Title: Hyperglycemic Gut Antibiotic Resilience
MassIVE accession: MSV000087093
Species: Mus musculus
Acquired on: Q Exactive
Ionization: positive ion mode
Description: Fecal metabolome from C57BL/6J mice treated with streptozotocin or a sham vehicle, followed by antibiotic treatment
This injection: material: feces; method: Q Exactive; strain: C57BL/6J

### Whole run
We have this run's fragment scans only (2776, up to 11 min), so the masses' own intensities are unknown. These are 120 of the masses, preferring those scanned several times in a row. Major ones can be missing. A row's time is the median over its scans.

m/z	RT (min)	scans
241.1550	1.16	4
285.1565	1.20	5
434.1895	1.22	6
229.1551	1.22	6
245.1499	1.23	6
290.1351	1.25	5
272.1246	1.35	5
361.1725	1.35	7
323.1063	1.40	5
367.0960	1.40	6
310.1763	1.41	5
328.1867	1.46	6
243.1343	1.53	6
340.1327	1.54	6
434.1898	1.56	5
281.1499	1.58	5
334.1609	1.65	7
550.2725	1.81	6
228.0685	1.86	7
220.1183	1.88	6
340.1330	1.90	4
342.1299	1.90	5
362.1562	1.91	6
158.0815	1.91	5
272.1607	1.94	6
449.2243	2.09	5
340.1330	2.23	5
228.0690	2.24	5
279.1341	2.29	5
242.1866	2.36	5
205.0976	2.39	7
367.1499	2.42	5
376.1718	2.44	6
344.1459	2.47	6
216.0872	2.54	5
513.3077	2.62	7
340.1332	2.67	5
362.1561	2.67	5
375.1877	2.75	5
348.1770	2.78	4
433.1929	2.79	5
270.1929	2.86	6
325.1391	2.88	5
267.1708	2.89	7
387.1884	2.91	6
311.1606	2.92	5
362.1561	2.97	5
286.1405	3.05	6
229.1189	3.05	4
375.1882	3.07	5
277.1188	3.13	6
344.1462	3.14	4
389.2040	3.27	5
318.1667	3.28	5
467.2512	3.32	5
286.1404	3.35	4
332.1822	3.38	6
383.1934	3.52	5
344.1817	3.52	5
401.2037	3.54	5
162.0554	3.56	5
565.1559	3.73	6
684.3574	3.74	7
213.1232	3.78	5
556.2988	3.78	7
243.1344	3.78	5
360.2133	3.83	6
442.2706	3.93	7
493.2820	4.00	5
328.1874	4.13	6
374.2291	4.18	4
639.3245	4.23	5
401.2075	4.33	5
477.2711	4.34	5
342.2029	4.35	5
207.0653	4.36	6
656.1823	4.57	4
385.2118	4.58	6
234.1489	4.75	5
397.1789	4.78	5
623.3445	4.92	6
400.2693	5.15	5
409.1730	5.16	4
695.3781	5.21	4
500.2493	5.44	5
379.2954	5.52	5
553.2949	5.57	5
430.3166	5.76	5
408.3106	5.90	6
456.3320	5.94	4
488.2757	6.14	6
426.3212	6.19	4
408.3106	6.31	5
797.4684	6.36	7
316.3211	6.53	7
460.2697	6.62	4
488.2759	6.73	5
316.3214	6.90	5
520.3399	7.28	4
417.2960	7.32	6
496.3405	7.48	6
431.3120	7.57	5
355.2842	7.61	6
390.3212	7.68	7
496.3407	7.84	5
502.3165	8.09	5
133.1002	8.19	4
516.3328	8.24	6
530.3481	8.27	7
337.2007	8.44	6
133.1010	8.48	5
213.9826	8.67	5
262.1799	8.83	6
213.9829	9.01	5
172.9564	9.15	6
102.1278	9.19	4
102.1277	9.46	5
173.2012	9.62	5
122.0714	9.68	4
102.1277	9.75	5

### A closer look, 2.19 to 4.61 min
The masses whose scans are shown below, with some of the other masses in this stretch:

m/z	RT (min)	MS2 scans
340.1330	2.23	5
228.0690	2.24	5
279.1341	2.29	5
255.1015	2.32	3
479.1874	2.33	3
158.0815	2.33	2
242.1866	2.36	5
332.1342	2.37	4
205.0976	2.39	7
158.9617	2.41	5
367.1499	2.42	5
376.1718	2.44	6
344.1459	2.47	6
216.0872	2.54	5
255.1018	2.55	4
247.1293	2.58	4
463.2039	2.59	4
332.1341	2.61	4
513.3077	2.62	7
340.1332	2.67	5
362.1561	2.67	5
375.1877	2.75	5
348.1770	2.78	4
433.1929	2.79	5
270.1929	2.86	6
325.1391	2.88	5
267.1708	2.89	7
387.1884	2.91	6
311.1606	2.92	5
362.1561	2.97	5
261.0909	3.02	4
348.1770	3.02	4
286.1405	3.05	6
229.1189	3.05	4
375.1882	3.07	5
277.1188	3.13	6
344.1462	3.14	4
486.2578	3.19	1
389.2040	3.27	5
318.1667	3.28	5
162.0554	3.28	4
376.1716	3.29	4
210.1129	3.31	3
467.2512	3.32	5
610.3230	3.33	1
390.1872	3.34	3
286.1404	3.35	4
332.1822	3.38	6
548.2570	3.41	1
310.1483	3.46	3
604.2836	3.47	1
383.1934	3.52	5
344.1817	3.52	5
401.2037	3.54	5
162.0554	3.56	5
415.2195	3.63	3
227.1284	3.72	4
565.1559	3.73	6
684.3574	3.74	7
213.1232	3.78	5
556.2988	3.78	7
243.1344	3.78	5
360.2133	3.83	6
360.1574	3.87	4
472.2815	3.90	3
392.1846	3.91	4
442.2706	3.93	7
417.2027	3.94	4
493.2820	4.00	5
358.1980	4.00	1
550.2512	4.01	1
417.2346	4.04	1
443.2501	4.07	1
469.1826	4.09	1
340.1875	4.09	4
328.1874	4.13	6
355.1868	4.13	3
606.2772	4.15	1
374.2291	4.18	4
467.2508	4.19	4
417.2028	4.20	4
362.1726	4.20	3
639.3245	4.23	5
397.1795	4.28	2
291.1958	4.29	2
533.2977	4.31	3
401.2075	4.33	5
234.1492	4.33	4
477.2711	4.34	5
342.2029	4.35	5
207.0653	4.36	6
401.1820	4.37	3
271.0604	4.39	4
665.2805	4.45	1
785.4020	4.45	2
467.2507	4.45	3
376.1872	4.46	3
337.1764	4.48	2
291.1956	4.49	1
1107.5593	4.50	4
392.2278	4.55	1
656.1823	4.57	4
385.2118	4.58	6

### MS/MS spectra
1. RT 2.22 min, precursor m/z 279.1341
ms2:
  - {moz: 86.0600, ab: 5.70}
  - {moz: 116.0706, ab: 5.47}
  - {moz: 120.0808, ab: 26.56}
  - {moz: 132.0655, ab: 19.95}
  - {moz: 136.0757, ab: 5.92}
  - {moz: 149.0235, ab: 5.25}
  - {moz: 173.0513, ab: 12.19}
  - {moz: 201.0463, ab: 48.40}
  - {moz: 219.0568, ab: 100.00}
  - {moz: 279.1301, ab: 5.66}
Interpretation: Tentative composition C14H19N2O4+.

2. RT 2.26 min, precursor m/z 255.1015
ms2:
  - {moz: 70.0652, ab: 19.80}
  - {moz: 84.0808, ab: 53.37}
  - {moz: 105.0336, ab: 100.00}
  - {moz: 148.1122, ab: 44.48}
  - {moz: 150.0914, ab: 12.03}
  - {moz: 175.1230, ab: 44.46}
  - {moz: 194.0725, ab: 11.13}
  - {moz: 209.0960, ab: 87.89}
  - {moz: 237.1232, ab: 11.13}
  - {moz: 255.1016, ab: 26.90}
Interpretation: Losses from the precursor: CH2O2 to 209.0960. By mass alone: 150.0914 C9H12NO+, 148.1122 C10H14N+, 84.0808 C5H10N+, 70.0652 C4H8N+.

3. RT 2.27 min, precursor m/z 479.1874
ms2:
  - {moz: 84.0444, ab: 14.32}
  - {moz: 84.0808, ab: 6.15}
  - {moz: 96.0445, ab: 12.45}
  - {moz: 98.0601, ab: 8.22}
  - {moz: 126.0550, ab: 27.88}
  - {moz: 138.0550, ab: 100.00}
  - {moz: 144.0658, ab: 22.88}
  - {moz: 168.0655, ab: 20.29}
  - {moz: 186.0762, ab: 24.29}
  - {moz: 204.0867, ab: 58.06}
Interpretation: [M+H-H2O]+ of C19H32N2O13; probably (NAG)(NAM)-None, CC(=O)NC1C(OC2C(CO)OC(O)C(NC(C)=O)C2OC(C)C(=O)O)OC(CO)C(O)C1O or a near isomer. Class: Organooxygen compounds.
Candidates, with the chance of each:
  (NAG)(NAM)-None, CC(=O)NC1C(OC2C(CO)OC(O)C(NC(C)=O)C2OC(C)C(=O)O)OC(CO)C(O)C1O as [M+H-H2O]+ 0.48
  (NAG)(anNAM)-None, CC(=O)NC1C(OC2C3COC(O3)C(NC(C)=O)C2OC(C)C(=O)O)OC(CO)C(O)C1O as [M+H]+ 0.07
  beta-MurNAc-(1->4)-GlcpNAc, CC(=O)NC1C(O)OC(CO)C(OC2OC(CO)C(O)C(OC(C)C(=O)O)C2NC(C)=O)C1O as [M+H-H2O]+ 0.07
  CC(=O)NC1C(OC(=O)C(C)OC2C(O)C(CO)OC(O)C2NC(C)=O)OC(CO)C(O)C1O as [M+H-H2O]+ 0.03
  something else 0.35
Peak assignments:
  84.0444: C4H6NO+
  84.0808: C5H10N+
  96.0445: C5H6NO+
  98.0601: C5H8NO+
  126.0550: C6H8NO2+
  138.0550: C7H8NO2+
  144.0658: C6H10NO3+
  168.0655: C8H10NO3+
  186.0762: C8H12NO4+
  204.0867: C8H14NO5+

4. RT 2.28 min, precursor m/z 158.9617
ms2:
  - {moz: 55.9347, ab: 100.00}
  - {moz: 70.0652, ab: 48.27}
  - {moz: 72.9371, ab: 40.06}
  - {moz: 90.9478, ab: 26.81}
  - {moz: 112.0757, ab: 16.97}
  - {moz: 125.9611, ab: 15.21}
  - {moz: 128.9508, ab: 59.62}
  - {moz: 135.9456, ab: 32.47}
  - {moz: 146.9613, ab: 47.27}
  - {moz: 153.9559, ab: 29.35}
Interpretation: Likely salt cluster ion.

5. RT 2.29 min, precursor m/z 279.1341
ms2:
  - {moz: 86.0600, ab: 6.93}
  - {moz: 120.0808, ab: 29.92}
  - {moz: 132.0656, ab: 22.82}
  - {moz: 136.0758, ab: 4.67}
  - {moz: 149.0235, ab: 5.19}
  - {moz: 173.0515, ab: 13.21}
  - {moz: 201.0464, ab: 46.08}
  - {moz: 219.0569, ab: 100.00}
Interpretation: Tentative composition C14H19N2O4+.

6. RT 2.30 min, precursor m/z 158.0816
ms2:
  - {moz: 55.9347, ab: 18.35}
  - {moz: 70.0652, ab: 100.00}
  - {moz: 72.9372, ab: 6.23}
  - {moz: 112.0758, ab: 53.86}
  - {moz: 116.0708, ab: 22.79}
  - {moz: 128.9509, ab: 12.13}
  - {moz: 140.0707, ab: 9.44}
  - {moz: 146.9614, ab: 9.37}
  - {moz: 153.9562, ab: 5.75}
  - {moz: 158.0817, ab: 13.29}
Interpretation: Likely N-acetylproline, CC(=O)N1CCCC1C(=O)O (C7H11NO3, [M+H]+). Class: Carboxylic acids and derivatives.
Candidates for C7H11NO3 [M+H]+, with the chance of each:
  N-acetylproline, CC(=O)N1CCCC1C(=O)O 0.84
  something else 0.16
Peak assignments:
  70.0652: C4H8N+ pyrrolinium (proline/pyrrolidine immonium)
  112.0758: C6H10NO+ loss of CH2O2
  116.0708: C5H10NO2+ loss of C2H2O
  140.0707: C7H10NO2+ loss of H2O
  158.0817: C7H12NO3+ (precursor)

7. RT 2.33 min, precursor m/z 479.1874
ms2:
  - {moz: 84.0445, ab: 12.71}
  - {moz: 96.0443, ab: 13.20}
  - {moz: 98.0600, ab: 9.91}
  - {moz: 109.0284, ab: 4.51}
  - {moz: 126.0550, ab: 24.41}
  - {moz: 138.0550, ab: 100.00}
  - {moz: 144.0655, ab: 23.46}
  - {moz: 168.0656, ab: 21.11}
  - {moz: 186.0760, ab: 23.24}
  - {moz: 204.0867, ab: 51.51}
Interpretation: [M+H-H2O]+ of C19H32N2O13; probably (NAG)(NAM)-None, CC(=O)NC1C(OC2C(CO)OC(O)C(NC(C)=O)C2OC(C)C(=O)O)OC(CO)C(O)C1O or a near isomer. Class: Organooxygen compounds.
Candidates, with the chance of each:
  (NAG)(NAM)-None, CC(=O)NC1C(OC2C(CO)OC(O)C(NC(C)=O)C2OC(C)C(=O)O)OC(CO)C(O)C1O as [M+H-H2O]+ 0.48
  (NAG)(anNAM)-None, CC(=O)NC1C(OC2C3COC(O3)C(NC(C)=O)C2OC(C)C(=O)O)OC(CO)C(O)C1O as [M+H]+ 0.07
  beta-MurNAc-(1->4)-GlcpNAc, CC(=O)NC1C(O)OC(CO)C(OC2OC(CO)C(O)C(OC(C)C(=O)O)C2NC(C)=O)C1O as [M+H-H2O]+ 0.07
  CC(=O)NC1C(OC(=O)C(C)OC2C(O)C(CO)OC(O)C2NC(C)=O)OC(CO)C(O)C1O as [M+H-H2O]+ 0.03
  something else 0.35
Peak assignments:
  84.0445: C4H6NO+
  96.0443: C5H6NO+
  98.0600: C5H8NO+
  109.0284: C6H5O2+
  126.0550: C6H8NO2+
  138.0550: C7H8NO2+
  144.0655: C6H10NO3+
  168.0656: C8H10NO3+
  186.0760: C8H12NO4+
  204.0867: C8H14NO5+

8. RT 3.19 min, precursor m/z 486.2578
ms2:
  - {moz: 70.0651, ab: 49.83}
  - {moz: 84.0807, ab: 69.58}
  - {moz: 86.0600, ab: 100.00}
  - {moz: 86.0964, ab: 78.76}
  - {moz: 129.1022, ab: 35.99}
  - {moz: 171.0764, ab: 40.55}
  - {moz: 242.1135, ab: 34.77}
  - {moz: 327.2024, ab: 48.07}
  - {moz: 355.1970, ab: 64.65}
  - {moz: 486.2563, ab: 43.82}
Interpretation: By mass alone: 171.0764 C7H11N2O3+, 129.1022 C6H13N2O+, 86.0964 C5H12N+, 86.0600 C4H8NO+, 84.0807 C5H10N+, 70.0651 C4H8N+.

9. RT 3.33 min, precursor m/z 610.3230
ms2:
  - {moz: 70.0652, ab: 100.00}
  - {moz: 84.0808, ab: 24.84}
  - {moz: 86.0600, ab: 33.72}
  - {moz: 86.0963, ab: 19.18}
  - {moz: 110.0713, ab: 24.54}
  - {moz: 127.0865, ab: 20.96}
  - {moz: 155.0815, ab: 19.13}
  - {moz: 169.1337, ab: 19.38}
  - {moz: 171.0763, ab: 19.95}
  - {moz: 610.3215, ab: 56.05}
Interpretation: Ion C27H44N7O9+, likely [M+H]+ of C27H43N7O9; structure open. Class: Polypeptides.
Peak assignments:
  70.0652: C4H8N+
  84.0808: C5H10N+
  86.0600: C4H8NO+
  86.0963: C5H12N+
  110.0713: C5H8N3+
  127.0865: C6H11N2O+
  155.0815: C7H11N2O2+
  169.1337: C9H17N2O+
  171.0763: C7H11N2O3+
  610.3215: C27H44N7O9+ (precursor)

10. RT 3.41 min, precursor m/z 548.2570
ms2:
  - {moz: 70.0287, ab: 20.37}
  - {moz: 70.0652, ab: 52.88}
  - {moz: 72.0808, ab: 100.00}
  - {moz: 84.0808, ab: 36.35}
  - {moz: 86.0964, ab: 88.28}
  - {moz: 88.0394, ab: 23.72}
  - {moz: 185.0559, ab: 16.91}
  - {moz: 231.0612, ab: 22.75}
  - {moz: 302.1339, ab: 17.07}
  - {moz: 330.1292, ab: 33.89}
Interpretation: Tentative composition C22H38N5O11+. Another ion of the same compound would help confirm this.
Peak assignments:
  70.0287: C3H4NO+
  70.0652: C4H8N+
  72.0808: C4H10N+
  84.0808: C5H10N+
  86.0964: C5H12N+
  88.0394: C3H6NO2+
  185.0559: C7H9N2O4+
  231.0612: C8H11N2O6+
  302.1339: C12H20N3O6+
  330.1292: C13H20N3O7+

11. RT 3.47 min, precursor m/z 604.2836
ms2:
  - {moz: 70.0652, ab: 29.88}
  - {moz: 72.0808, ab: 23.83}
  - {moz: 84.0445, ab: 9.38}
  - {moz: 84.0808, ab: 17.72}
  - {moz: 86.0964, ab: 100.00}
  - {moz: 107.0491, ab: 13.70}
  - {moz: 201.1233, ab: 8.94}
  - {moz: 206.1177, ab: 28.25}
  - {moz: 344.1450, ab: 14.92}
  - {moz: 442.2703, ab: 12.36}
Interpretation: By mass alone: 86.0964 C5H12N+, 84.0808 C5H10N+, 84.0445 C4H6NO+, 72.0808 C4H10N+, 70.0652 C4H8N+.

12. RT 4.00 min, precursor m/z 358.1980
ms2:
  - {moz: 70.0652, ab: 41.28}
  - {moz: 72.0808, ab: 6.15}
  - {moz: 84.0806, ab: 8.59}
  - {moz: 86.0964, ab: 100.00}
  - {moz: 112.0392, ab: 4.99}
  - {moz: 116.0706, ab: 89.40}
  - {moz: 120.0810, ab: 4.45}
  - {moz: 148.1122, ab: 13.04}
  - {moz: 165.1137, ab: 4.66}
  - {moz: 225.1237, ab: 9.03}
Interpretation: Ion C16H28N3O6+, likely [M+H]+ of C16H27N3O6; structure open. Class: Carboxylic acids and derivatives.
Candidates for C16H27N3O6 [M+H]+, with the chance of each:
  CCC(C)C(NC(=O)C(CO)NC(C)=O)C(=O)N1CCCC1C(=O)O (in silico) 0.12
  something else 0.88
Peak assignments:
  70.0652: C4H8N+
  72.0808: C4H10N+
  84.0806: C5H10N+
  86.0964: C5H12N+
  112.0392: C5H6NO2+
  116.0706: C5H10NO2+
  120.0810: C8H10N+
  148.1122: C10H14N+
  225.1237: C11H17N2O3+ loss of C5H11NO3

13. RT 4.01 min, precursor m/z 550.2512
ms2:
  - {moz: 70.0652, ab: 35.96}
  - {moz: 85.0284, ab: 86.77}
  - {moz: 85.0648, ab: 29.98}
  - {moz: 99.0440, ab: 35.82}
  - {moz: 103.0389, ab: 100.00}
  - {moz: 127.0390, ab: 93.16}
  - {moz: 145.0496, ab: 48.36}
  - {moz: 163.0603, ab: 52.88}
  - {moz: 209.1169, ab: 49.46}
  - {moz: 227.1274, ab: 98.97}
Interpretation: Ion formula C24H40NO13+; adduct and structure open. Class: Saccharolipids.
Peak assignments:
  85.0284: C4H5O2+
  85.0648: C5H9O+
  99.0440: C5H7O2+
  103.0389: C4H7O3+
  127.0390: C6H7O3+
  145.0496: C6H9O4+
  163.0603: C6H11O5+
  209.1169: C12H17O3+
  227.1274: C12H19O4+

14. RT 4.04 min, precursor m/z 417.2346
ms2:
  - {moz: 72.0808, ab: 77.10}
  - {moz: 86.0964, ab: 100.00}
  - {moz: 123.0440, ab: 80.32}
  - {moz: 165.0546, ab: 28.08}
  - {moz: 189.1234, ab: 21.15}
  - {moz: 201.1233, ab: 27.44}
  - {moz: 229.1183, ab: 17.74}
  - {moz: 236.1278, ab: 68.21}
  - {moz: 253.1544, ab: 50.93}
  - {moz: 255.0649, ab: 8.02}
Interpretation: Ion C18H33N4O7+, likely [M+H]+ of C18H32N4O7; structure open. Class: Polypeptides.
Peak assignments:
  72.0808: C4H10N+
  86.0964: C5H12N+
  123.0440: C7H7O2+
  165.0546: C9H9O3+
  189.1234: C8H17N2O3+
  201.1233: C9H17N2O3+
  229.1183: C10H17N2O4+ loss of C8H16N2O3
  236.1278: C13H18NO3+ loss of C5H15N3O4
  253.1544: C13H21N2O3+ loss of C5H12N2O4

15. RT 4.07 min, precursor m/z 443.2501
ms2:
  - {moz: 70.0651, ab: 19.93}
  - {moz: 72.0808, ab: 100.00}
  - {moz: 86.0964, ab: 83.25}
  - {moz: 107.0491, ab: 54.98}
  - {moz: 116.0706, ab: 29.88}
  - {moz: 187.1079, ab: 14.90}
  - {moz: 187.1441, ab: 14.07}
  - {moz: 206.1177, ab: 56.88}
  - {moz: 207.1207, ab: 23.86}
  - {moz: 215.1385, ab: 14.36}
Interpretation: Ion C20H35N4O7+, likely [M+H]+ of C20H34N4O7; structure open.
Peak assignments:
  70.0651: C4H8N+
  72.0808: C4H10N+
  86.0964: C5H12N+
  107.0491: C7H7O+
  116.0706: C5H10NO2+
  187.1079: C8H15N2O3+
  187.1441: C9H19N2O2+
  206.1177: C12H16NO2+
  215.1385: C10H19N2O3+

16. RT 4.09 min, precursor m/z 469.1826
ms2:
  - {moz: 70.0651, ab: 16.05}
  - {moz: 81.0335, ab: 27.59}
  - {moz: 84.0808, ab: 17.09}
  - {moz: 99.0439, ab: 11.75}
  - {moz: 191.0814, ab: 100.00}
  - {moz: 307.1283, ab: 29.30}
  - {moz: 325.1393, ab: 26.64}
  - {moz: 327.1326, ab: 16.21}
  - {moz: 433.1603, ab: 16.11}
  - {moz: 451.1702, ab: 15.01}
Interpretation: Ion C21H29N2O10+, likely [M+H]+ of C21H28N2O10; structure open.
Peak assignments:
  70.0651: C4H8N+
  81.0335: C5H5O+
  84.0808: C5H10N+
  99.0439: C5H7O2+
  191.0814: C10H11N2O2+
  307.1283: C15H19N2O5+ loss of C6H10O5
  325.1393: C15H21N2O6+ loss of C6H8O4
  327.1326: C18H19N2O4+
  433.1603: C21H25N2O8+ loss of 2 H2O
  451.1702: C21H27N2O9+ loss of H2O

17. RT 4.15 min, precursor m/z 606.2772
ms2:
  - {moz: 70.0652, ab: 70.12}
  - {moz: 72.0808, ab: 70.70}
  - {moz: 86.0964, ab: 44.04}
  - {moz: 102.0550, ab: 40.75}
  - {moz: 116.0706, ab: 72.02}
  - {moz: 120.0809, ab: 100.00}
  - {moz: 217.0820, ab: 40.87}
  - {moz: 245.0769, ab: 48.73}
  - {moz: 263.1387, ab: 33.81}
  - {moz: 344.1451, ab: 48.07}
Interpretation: Ion formula C28H40N5O10+; adduct and structure open.
Candidates for C28H39N5O10 [M+H]+, with the chance of each:
  CC(C)C(NC(=O)C(CC(=O)O)NC(=O)CCC(N)C(=O)O)C(=O)NC(Cc1ccccc1)C(=O)N1CCCC1C(=O)O (in silico) 0.11
  CCC(C)C(NC(=O)C(CC(=O)O)NC(=O)C(N)CC(=O)O)C(=O)NC(Cc1ccccc1)C(=O)N1CCCC1C(=O)O (in silico) 0.05
  something else 0.84
Peak assignments:
  70.0652: C4H8N+
  72.0808: C4H10N+
  86.0964: C5H12N+
  102.0550: C4H8NO2+
  116.0706: C5H10NO2+
  120.0809: C8H10N+
  217.0820: C8H13N2O5+
  245.0769: C9H13N2O6+
  263.1387: C14H19N2O3+
  344.1451: C14H22N3O7+

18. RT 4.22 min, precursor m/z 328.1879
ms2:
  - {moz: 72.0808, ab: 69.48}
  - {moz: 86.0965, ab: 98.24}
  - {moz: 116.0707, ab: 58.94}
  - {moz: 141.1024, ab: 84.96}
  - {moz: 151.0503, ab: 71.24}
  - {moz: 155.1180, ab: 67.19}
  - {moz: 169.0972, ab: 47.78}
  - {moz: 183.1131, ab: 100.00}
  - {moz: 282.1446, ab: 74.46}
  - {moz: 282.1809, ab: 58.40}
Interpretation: Tentative composition C15H26N3O5+. A better scan would help confirm this.
Peak assignments:
  72.0808: C4H10N+
  86.0965: C5H12N+
  116.0707: C5H10NO2+
  141.1024: C7H13N2O+ loss of C8H13NO4
  151.0503: C7H7N2O2+ loss of C8H19NO3
  155.1180: C8H15N2O+ loss of C7H11NO4
  169.0972: C8H13N2O2+ loss of C7H13NO3
  183.1131: C9H15N2O2+ loss of C6H11NO3
  282.1446: C13H20N3O4+ loss of C2H6O
  282.1809: C14H24N3O3+ loss of CH2O2

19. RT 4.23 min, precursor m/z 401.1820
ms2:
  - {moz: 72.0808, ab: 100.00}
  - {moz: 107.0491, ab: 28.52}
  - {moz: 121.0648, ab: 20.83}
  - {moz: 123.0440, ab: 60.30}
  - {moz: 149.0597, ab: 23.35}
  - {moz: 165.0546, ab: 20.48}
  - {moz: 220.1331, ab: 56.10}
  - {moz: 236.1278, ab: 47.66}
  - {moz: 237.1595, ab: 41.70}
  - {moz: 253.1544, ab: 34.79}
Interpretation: Tentative composition C20H25N4O5+.
Candidates for C20H24N4O5 [M+H]+, with the chance of each:
  CCNCCn1c(C(O)c2ccc(OCC)cc2O)nc2cc([N+](=O)[O-])ccc21 (in silico) 0.11
  CCNCCn1c(Cc2ccc(OCCO)cc2)nc2cc([N+](=O)[O-])cc(O)c21 (in silico) 0.04
  something else 0.85
Peak assignments:
  72.0808: C4H10N+
  107.0491: C7H7O+
  121.0648: C8H9O+
  123.0440: C7H7O2+
  149.0597: C9H9O2+
  165.0546: C9H9O3+
  220.1331: C13H18NO2+ loss of C7H7N3O3
  236.1278: C13H18NO3+ loss of C7H7N3O2
  237.1595: C13H21N2O2+ loss of C7H4N2O3
  253.1544: C13H21N2O3+ loss of C7H4N2O2

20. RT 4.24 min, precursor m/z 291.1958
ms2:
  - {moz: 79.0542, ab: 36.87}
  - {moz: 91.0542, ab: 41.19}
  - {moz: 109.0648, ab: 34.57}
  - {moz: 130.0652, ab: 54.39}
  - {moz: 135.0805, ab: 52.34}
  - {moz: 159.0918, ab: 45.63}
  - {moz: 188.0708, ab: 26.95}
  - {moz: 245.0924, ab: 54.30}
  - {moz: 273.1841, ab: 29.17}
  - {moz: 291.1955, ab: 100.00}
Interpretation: Ion formula C18H27O3+; adduct and structure open.
Peak assignments:
  79.0542: C6H7+
  91.0542: C7H7+
  109.0648: C7H9O+ loss of C11H18O2
  135.0805: C9H11O+ loss of C9H16O2
  273.1841: C18H25O2+ loss of H2O
  291.1955: C18H27O3+ (precursor)

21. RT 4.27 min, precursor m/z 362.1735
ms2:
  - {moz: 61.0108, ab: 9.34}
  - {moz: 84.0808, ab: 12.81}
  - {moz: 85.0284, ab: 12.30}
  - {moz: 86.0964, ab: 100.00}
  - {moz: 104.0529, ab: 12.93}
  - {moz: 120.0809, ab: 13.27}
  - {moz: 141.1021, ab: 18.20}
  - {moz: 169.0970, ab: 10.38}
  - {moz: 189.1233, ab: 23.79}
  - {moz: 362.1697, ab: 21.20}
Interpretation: Tentative composition C18H24N3O5+. A better scan would help confirm this.
Peak assignments:
  84.0808: C5H10N+
  85.0284: C4H5O2+
  86.0964: C5H12N+
  120.0809: C8H10N+
  141.1021: C7H13N2O+
  169.0970: C8H13N2O2+ loss of C10H11NO3
  189.1233: C8H17N2O3+ loss of C10H7NO2
  362.1697: C18H24N3O5+ (precursor)

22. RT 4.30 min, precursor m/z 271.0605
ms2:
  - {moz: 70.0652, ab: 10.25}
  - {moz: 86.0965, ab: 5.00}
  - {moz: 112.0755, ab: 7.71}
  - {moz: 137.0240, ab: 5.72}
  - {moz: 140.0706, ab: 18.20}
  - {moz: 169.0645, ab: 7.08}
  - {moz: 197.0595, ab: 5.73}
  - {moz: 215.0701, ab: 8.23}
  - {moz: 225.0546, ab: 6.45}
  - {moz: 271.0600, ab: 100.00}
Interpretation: Losses from the precursor: CH2O2 to 225.0546, C2H2O3 to 197.0595. By mass alone: 140.0706 C7H10NO2+, 86.0965 C5H12N+, 70.0652 C4H8N+.

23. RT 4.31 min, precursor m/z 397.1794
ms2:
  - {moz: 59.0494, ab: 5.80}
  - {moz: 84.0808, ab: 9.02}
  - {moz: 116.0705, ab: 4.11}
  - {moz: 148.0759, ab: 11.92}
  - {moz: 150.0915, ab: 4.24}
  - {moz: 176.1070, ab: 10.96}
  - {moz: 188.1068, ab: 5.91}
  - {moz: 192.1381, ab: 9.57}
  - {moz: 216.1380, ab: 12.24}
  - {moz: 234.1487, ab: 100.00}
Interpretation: Tentative composition C19H29N2O5S+.
Peak assignments:
  59.0494: C3H7O+
  84.0808: C5H10N+
  116.0705: C5H10NO2+
  148.0759: C9H10NO+
  150.0915: C9H12NO+
  176.1070: C11H14NO+
  188.1068: C12H14NO+
  192.1381: C12H18NO+
  216.1380: C14H18NO+ loss of C5H11NO4S
  234.1487: C14H20NO2+ loss of C5H9NO3S

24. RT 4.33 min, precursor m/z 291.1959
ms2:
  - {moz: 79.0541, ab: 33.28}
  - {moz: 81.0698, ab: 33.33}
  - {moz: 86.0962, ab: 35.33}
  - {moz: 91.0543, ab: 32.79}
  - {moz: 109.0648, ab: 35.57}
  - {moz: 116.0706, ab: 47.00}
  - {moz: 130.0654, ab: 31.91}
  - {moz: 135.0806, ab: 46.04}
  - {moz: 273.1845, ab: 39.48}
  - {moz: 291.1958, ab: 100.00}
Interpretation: Losses from the precursor: H2O to 273.1845. By mass alone: 135.0806 C9H11O+, 109.0648 C7H9O+, 91.0543 C7H7+, 86.0962 C5H12N+, 81.0698 C6H9+, 79.0541 C6H7+.

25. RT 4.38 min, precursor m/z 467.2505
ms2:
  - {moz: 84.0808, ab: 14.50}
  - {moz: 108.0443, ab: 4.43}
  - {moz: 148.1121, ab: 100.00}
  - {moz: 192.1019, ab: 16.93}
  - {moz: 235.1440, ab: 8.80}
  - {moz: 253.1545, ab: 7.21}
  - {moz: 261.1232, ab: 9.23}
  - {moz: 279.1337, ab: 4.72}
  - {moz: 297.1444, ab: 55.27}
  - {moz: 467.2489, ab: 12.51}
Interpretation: Tentative composition C22H35N4O7+. Class: Carboxylic acids and derivatives.
Peak assignments:
  84.0808: C5H10N+
  108.0443: C6H6NO+
  148.1121: C10H14N+
  192.1019: C11H14NO2+
  235.1440: C13H19N2O2+
  253.1545: C13H21N2O3+
  261.1232: C14H17N2O3+
  279.1337: C14H19N2O4+ loss of C8H16N2O3
  297.1444: C14H21N2O5+ loss of C8H14N2O2
  467.2489: C22H35N4O7+ (precursor)

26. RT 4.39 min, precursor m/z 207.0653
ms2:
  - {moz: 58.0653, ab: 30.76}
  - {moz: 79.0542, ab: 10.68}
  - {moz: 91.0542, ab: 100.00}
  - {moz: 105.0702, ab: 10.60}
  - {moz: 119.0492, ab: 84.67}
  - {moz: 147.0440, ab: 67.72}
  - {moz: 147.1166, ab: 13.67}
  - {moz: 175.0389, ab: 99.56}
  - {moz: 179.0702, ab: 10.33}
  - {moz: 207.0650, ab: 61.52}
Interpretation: Likely Sinapic acid, COc1cc(C=CC(=O)O)cc(OC)c1O (C11H12O5, [M+H-H2O]+). Class: Cinnamic acids and derivatives.
Candidates for C11H12O5 [M+H-H2O]+, with the chance of each:
  Sinapic acid, COc1cc(C=CC(=O)O)cc(OC)c1O 0.85
  something else 0.15
Peak assignments:
  79.0542: C6H7+ loss of C5H4O4
  91.0542: C7H7+ benzyl/tropylium
  105.0702: C8H9+ loss of C3H2O4
  119.0492: C8H7O+ loss of C3H4O3
  147.0440: C9H7O2+ coumaroyl acylium
  175.0389: C10H7O3+ loss of CH4O
  179.0702: C10H11O3+ loss of CO
  207.0650: C11H11O4+ (precursor)

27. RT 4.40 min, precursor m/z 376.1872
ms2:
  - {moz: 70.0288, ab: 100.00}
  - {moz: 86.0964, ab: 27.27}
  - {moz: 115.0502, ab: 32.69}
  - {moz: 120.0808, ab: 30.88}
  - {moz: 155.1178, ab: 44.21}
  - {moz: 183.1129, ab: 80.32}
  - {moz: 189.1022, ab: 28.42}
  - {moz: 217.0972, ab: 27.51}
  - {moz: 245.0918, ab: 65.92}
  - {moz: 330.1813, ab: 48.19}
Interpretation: [M+H]+ of C19H25N3O5; a weak lead is CCC(C)C(NC(=O)CC1NC(=O)C(Cc2ccccc2)NC1=O)C(=O)O or something close to it.
Candidates for C19H25N3O5 [M+H]+, with the chance of each:
  CCC(C)C(NC(=O)CC1NC(=O)C(Cc2ccccc2)NC1=O)C(=O)O 0.33
  something else 0.67
Peak assignments:
  70.0288: C3H4NO+
  86.0964: C5H12N+
  115.0502: C4H7N2O2+
  120.0808: C8H10N+
  155.1178: C8H15N2O+
  183.1129: C9H15N2O2+ loss of C10H11NO3
  189.1022: C11H13N2O+ loss of C8H13NO4
  217.0972: C12H13N2O2+ loss of C7H13NO3
  245.0918: C13H13N2O3+ loss of C6H13NO2
  330.1813: C18H24N3O3+ loss of CH2O2

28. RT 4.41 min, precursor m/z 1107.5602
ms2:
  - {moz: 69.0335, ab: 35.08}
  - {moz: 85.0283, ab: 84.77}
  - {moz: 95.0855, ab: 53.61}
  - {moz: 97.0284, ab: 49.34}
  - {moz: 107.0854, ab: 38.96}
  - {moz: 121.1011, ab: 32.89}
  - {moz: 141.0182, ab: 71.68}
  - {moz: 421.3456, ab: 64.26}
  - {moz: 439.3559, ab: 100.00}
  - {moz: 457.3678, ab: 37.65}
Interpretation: By mass alone: 121.1011 C9H13+, 107.0854 C8H11+, 97.0284 C5H5O2+, 95.0855 C7H11+, 85.0283 C4H5O2+, 69.0335 C4H5O+.

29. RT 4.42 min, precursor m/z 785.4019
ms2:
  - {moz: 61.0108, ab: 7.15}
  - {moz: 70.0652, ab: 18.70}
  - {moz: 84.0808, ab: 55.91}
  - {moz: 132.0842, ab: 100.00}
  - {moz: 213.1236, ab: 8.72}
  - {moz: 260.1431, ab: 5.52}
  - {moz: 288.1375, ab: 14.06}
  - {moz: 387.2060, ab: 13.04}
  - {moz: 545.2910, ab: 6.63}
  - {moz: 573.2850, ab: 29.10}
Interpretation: Ion C38H57N8O8S+, likely [M+H]+ of C38H56N8O8S; structure open.
Candidates for C38H56N8O8S [M+H]+, with the chance of each:
  CSCCC(C(=O)NC(CCC(N)=O)C(=O)NC(C(=O)NC(Cc1c[nH]c2ccccc12)C(=O)N1CCCC1C(=O)N1CCCC1C(=O)O)C(C)C)N(C)C (in silico) 0.10
  something else 0.90
Peak assignments:
  61.0108: C2H5S+
  70.0652: C4H8N+
  84.0808: C5H10N+
  132.0842: C6H14NS+

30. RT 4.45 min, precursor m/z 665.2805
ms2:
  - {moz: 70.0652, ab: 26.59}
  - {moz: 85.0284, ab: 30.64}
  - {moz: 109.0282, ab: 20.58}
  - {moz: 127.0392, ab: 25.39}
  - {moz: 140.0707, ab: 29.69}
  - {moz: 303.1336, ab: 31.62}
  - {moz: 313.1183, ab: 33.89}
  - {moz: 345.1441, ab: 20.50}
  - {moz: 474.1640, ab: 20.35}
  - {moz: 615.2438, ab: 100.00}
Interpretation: Ion C34H41N4O10+, likely [M+H]+ of C34H40N4O10; structure open. Class: Tetrapyrroles and derivatives.
Peak assignments:
  70.0652: C4H8N+
  85.0284: C4H5O2+
  109.0282: C6H5O2+
  127.0392: C6H7O3+
  140.0707: C7H10NO2+
  303.1336: C16H19N2O4+
  313.1183: C17H17N2O4+
  345.1441: C18H21N2O5+
  474.1640: C26H24N3O6+ loss of C8H17NO4
  615.2438: C33H35N4O8+

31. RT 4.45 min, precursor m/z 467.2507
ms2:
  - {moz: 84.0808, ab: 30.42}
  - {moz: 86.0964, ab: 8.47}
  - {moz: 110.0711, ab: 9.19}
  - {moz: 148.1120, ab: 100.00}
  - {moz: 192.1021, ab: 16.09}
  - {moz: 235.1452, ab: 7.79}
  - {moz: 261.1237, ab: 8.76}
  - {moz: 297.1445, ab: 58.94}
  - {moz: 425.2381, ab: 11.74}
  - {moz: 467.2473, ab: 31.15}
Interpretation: Tentative composition C22H35N4O7+. Class: Carboxylic acids and derivatives.
Peak assignments:
  84.0808: C5H10N+
  86.0964: C5H12N+
  110.0711: C5H8N3+
  148.1120: C10H14N+
  192.1021: C11H14NO2+
  235.1452: C13H19N2O2+
  261.1237: C14H17N2O3+
  297.1445: C14H21N2O5+ loss of C8H14N2O2
  425.2381: C20H33N4O6+ loss of C2H2O
  467.2473: C22H35N4O7+ (precursor)

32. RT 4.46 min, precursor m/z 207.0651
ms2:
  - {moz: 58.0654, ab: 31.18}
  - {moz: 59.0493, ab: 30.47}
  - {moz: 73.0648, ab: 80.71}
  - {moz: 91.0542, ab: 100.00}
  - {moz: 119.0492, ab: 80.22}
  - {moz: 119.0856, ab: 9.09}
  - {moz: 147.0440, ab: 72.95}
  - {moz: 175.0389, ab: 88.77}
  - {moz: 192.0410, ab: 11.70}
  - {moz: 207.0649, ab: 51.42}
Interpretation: Tentatively Sinapic acid, COc1cc(C=CC(=O)O)cc(OC)c1O (C11H12O5, [M+H-H2O]+).
Candidates for C11H12O5 [M+H-H2O]+, with the chance of each:
  Sinapic acid, COc1cc(C=CC(=O)O)cc(OC)c1O 0.58
  3-(3,4-dihydroxy-5-methoxyphenyl)-2-methylprop-2-enoic acid, COc1cc(C=C(C)C(=O)O)cc(O)c1O 0.09
  3-(3-hydroxy-4,5-dimethoxyphenyl)prop-2-enoic acid, COc1cc(C=CC(=O)O)cc(O)c1OC 0.03
  something else 0.30
Peak assignments:
  59.0493: C3H7O+ loss of C8H4O3
  91.0542: C7H7+ loss of C4H4O4
  119.0492: C8H7O+ loss of C3H4O3
  119.0856: C9H11+ loss of C2O4
  147.0440: C9H7O2+ loss of C2H4O2
  175.0389: C10H7O3+ loss of CH4O
  192.0410: C10H8O4+•
  207.0649: C11H11O4+ (precursor)

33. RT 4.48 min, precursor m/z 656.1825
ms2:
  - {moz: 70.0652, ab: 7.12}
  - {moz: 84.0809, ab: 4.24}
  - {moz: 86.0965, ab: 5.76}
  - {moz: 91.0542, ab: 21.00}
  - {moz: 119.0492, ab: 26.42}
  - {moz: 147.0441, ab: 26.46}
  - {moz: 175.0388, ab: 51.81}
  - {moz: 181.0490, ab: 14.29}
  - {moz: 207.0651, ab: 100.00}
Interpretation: Ion C28H34NO17+, likely [M+NH4]+ of C28H30O17; structure open. Class: Organooxygen compounds.
Peak assignments:
  91.0542: C7H7+
  119.0492: C8H7O+
  147.0441: C9H7O2+
  175.0388: C10H7O3+
  181.0490: C9H9O4+
  207.0651: C11H11O4+

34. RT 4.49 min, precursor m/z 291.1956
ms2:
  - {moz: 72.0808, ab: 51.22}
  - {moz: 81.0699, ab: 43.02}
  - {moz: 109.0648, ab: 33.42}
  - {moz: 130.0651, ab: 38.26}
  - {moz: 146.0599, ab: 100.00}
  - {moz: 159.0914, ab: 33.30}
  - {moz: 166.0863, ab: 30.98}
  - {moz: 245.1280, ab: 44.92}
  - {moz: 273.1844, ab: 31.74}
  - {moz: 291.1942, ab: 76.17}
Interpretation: Losses from the precursor: H2O to 273.1844. By mass alone: 109.0648 C7H9O+, 81.0699 C6H9+, 72.0808 C4H10N+.

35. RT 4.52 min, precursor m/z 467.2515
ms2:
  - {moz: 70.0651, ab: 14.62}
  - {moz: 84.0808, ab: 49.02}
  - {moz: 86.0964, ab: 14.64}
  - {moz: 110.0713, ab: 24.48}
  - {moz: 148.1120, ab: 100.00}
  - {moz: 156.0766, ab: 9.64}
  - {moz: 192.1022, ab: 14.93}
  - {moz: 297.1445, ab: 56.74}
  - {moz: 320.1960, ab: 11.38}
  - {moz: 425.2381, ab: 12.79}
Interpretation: Tentative composition C22H35N4O7+. Class: Carboxylic acids and derivatives.
Peak assignments:
  70.0651: C4H8N+
  84.0808: C5H10N+
  86.0964: C5H12N+
  110.0713: C5H8N3+
  148.1120: C10H14N+
  156.0766: C6H10N3O2+
  192.1022: C11H14NO2+
  297.1445: C14H21N2O5+ loss of C8H14N2O2
  320.1960: C17H26N3O3+ loss of C5H9NO4
  425.2381: C20H33N4O6+ loss of C2H2O

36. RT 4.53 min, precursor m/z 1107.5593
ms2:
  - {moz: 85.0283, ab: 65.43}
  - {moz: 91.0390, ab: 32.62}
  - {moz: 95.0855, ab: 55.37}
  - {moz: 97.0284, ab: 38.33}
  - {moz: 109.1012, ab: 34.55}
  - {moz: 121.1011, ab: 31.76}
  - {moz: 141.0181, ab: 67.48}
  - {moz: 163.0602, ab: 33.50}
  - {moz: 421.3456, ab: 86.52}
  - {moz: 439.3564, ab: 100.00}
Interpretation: [M+H]+ of C53H86O24; a weak lead is CC1(C)CC2C3=CCC4C5(C)CCC(OC6OC(C(=O)O)C(O)C(O)C6OC6OC(CO)C(O)C(O)C6OC6OC(CO)C(O)C(O)C6O)C(C)(CO)C5CCC4(C)C3(C)CCC2(C)C(OC2OCC(O)C(O)C2O)C1O or something close to it. Class: Prenol lipids.
Peak assignments:
  85.0283: C4H5O2+
  91.0390: C3H7O3+
  95.0855: C7H11+
  97.0284: C5H5O2+
  109.1012: C8H13+
  121.1011: C9H13+
  141.0181: C6H5O4+
  163.0602: C6H11O5+
  421.3456: C30H45O+
  439.3564: C30H47O2+

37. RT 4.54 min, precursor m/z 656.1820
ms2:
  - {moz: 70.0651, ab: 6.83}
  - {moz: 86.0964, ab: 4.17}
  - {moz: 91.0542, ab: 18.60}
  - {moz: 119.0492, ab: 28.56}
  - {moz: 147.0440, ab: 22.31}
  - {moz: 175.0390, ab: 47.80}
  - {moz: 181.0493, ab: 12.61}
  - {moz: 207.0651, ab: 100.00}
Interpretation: Ion formula C28H34NO17+; adduct and structure open. Class: Organooxygen compounds.
Peak assignments:
  91.0542: C7H7+
  119.0492: C8H7O+
  147.0440: C9H7O2+
  175.0390: C10H7O3+
  181.0493: C9H9O4+
  207.0651: C11H11O4+

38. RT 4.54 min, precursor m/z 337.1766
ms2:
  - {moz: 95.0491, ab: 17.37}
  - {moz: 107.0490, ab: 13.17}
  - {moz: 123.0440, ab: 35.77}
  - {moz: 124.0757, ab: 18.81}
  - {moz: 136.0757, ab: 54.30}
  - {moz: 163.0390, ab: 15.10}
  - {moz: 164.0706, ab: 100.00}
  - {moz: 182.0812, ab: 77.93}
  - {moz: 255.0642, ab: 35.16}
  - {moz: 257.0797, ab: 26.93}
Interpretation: Tentative composition C17H25N2O5+. Another ion of the same compound would help confirm this.
Peak assignments:
  95.0491: C6H7O+
  107.0490: C7H7O+
  123.0440: C7H7O2+
  124.0757: C7H10NO+
  136.0757: C8H10NO+
  163.0390: C9H7O3+ loss of C8H18N2O2
  164.0706: C9H10NO2+ loss of C8H15NO3
  182.0812: C9H12NO3+ loss of C8H13NO2

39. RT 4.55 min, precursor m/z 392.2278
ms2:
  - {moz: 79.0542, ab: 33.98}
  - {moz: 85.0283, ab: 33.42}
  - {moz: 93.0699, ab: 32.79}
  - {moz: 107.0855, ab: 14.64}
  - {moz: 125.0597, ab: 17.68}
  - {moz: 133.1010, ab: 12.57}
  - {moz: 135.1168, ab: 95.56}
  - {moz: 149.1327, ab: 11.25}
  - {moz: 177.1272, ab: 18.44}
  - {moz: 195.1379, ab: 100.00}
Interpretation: Putatively 2-[2-[(Z)-pent-2-enyl]-3-[3,4,5-trihydroxy-6-(hydroxymethyl)oxan-2-yl]oxycyclopentyl]acetic acid (C18H30O8, [M+NH4]+): CCC=CCC1C(CC(=O)O)CCC1OC1OC(CO)C(O)C(O)C1O No standard was run, so an isomer is possible.
Peak assignments:
  79.0542: C6H7+
  85.0283: C4H5O2+
  93.0699: C7H9+
  107.0855: C8H11+
  125.0597: C7H9O2+
  133.1010: C10H13+
  135.1168: C10H15+
  149.1327: C11H17+
  177.1272: C12H17O+
  195.1379: C12H19O2+ loss of C6H15NO6

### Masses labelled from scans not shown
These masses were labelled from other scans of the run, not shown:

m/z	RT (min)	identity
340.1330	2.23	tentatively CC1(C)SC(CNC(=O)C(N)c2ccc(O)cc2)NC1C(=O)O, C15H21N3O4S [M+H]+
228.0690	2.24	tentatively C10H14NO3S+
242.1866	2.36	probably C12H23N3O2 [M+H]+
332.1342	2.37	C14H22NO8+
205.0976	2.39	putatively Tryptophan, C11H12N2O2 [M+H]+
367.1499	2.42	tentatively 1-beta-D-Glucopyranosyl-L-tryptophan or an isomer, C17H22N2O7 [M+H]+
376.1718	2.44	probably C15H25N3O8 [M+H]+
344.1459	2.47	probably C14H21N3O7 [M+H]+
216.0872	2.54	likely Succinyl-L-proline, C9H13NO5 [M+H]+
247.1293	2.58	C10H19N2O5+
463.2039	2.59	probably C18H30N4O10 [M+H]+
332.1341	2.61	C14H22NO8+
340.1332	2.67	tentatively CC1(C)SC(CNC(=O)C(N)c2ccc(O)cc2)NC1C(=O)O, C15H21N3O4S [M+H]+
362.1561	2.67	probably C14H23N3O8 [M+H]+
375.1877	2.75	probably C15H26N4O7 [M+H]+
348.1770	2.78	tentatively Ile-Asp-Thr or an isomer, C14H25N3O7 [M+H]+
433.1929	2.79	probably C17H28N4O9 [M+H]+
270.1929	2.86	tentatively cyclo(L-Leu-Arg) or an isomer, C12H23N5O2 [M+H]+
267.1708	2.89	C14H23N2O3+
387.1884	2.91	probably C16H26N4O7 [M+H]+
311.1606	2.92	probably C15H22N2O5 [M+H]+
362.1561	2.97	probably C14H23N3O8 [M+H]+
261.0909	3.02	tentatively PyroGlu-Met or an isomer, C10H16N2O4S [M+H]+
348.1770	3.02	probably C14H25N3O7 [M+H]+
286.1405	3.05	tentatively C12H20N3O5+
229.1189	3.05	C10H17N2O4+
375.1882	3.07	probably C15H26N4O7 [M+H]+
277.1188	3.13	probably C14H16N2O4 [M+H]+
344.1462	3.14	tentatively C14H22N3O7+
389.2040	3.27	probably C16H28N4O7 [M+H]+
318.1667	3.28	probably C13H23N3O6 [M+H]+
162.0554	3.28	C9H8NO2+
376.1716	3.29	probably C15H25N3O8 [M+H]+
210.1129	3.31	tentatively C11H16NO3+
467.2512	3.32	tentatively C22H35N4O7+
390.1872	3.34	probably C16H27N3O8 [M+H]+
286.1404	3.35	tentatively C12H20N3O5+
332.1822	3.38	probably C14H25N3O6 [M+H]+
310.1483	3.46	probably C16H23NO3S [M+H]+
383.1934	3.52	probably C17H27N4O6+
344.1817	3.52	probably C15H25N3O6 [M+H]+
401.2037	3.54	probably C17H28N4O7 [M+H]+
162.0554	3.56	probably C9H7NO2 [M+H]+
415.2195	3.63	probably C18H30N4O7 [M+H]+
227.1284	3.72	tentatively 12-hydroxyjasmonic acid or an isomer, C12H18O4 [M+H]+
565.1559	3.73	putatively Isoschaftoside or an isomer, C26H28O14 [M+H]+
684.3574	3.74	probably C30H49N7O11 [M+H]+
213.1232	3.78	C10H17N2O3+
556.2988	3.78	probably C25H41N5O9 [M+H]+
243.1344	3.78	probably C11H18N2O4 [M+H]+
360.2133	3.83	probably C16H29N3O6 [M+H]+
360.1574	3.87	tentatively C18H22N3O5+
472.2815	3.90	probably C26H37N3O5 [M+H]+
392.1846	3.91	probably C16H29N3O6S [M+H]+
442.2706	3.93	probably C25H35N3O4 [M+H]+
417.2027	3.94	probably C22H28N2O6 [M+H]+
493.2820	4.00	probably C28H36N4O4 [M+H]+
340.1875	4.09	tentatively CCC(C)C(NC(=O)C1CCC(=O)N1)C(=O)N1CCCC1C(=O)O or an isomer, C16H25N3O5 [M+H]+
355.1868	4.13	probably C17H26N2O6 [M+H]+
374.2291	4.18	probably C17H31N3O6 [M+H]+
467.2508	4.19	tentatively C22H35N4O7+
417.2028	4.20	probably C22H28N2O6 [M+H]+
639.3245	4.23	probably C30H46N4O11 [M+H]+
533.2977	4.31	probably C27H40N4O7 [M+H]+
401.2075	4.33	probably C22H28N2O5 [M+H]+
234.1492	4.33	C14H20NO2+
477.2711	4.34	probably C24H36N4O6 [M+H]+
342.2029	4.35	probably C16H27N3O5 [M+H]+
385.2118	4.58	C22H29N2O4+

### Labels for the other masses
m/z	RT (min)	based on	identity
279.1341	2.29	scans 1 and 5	tentatively C14H19N2O4+
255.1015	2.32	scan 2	not assigned
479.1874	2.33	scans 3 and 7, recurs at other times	likely (NAG)(NAM)-None or an isomer, C19H32N2O13 [M+H-H2O]+ (perhaps background, or a peak's tail)
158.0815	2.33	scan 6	likely N-acetylproline, C7H11NO3 [M+H]+
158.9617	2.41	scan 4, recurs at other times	probably a salt cluster ion (perhaps background, or a peak's tail)
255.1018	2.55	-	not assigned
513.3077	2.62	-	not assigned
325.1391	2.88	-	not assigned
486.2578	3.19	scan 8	not assigned
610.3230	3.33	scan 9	probably C27H43N7O9 [M+H]+
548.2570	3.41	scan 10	tentatively C22H38N5O11+
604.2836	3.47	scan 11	not assigned
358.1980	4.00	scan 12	probably C16H27N3O6 [M+H]+
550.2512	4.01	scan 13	C24H40NO13+
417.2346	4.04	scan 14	probably C18H32N4O7 [M+H]+
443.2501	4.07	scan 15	probably C20H34N4O7 [M+H]+
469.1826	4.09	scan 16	probably C21H28N2O10 [M+H]+
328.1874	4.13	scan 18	tentatively C15H26N3O5+
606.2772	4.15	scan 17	C28H40N5O10+
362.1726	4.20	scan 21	tentatively C18H24N3O5+
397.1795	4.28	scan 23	tentatively C19H29N2O5S+
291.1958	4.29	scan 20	C18H27O3+
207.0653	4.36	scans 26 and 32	likely Sinapic acid, C11H12O5 [M+H-H2O]+
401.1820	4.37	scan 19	tentatively C20H25N4O5+
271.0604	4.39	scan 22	not assigned
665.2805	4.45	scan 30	probably C34H40N4O10 [M+H]+
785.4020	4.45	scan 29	probably C38H56N8O8S [M+H]+
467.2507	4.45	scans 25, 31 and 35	tentatively C22H35N4O7+
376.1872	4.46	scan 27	tentatively CCC(C)C(NC(=O)CC1NC(=O)C(Cc2ccccc2)NC1=O)C(=O)O or an isomer, C19H25N3O5 [M+H]+
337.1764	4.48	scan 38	tentatively C17H25N2O5+
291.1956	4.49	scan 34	not assigned
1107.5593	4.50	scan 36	tentatively CC1(C)CC2C3=CCC4C5(C)CCC(OC6OC(C(=O)O)C(O)C(O)C6OC6OC(CO)C(O)C(O)C6OC6OC(CO)C(O)C(O)C6O)C(C)(CO)C5CCC4(C)C3(C)CCC2(C)C(OC2OCC(O)C(O)C2O)C1O or an isomer, C53H86O24 [M+H]+
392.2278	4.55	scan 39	putatively 2-[2-[(Z)-pent-2-enyl]-3-[3,4,5-trihydroxy-6-(hydroxymethyl)oxan-2-yl]oxycyclopentyl]acetic acid or an isomer, C18H30O8 [M+NH4]+
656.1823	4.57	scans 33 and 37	probably C28H30O17 [M+NH4]+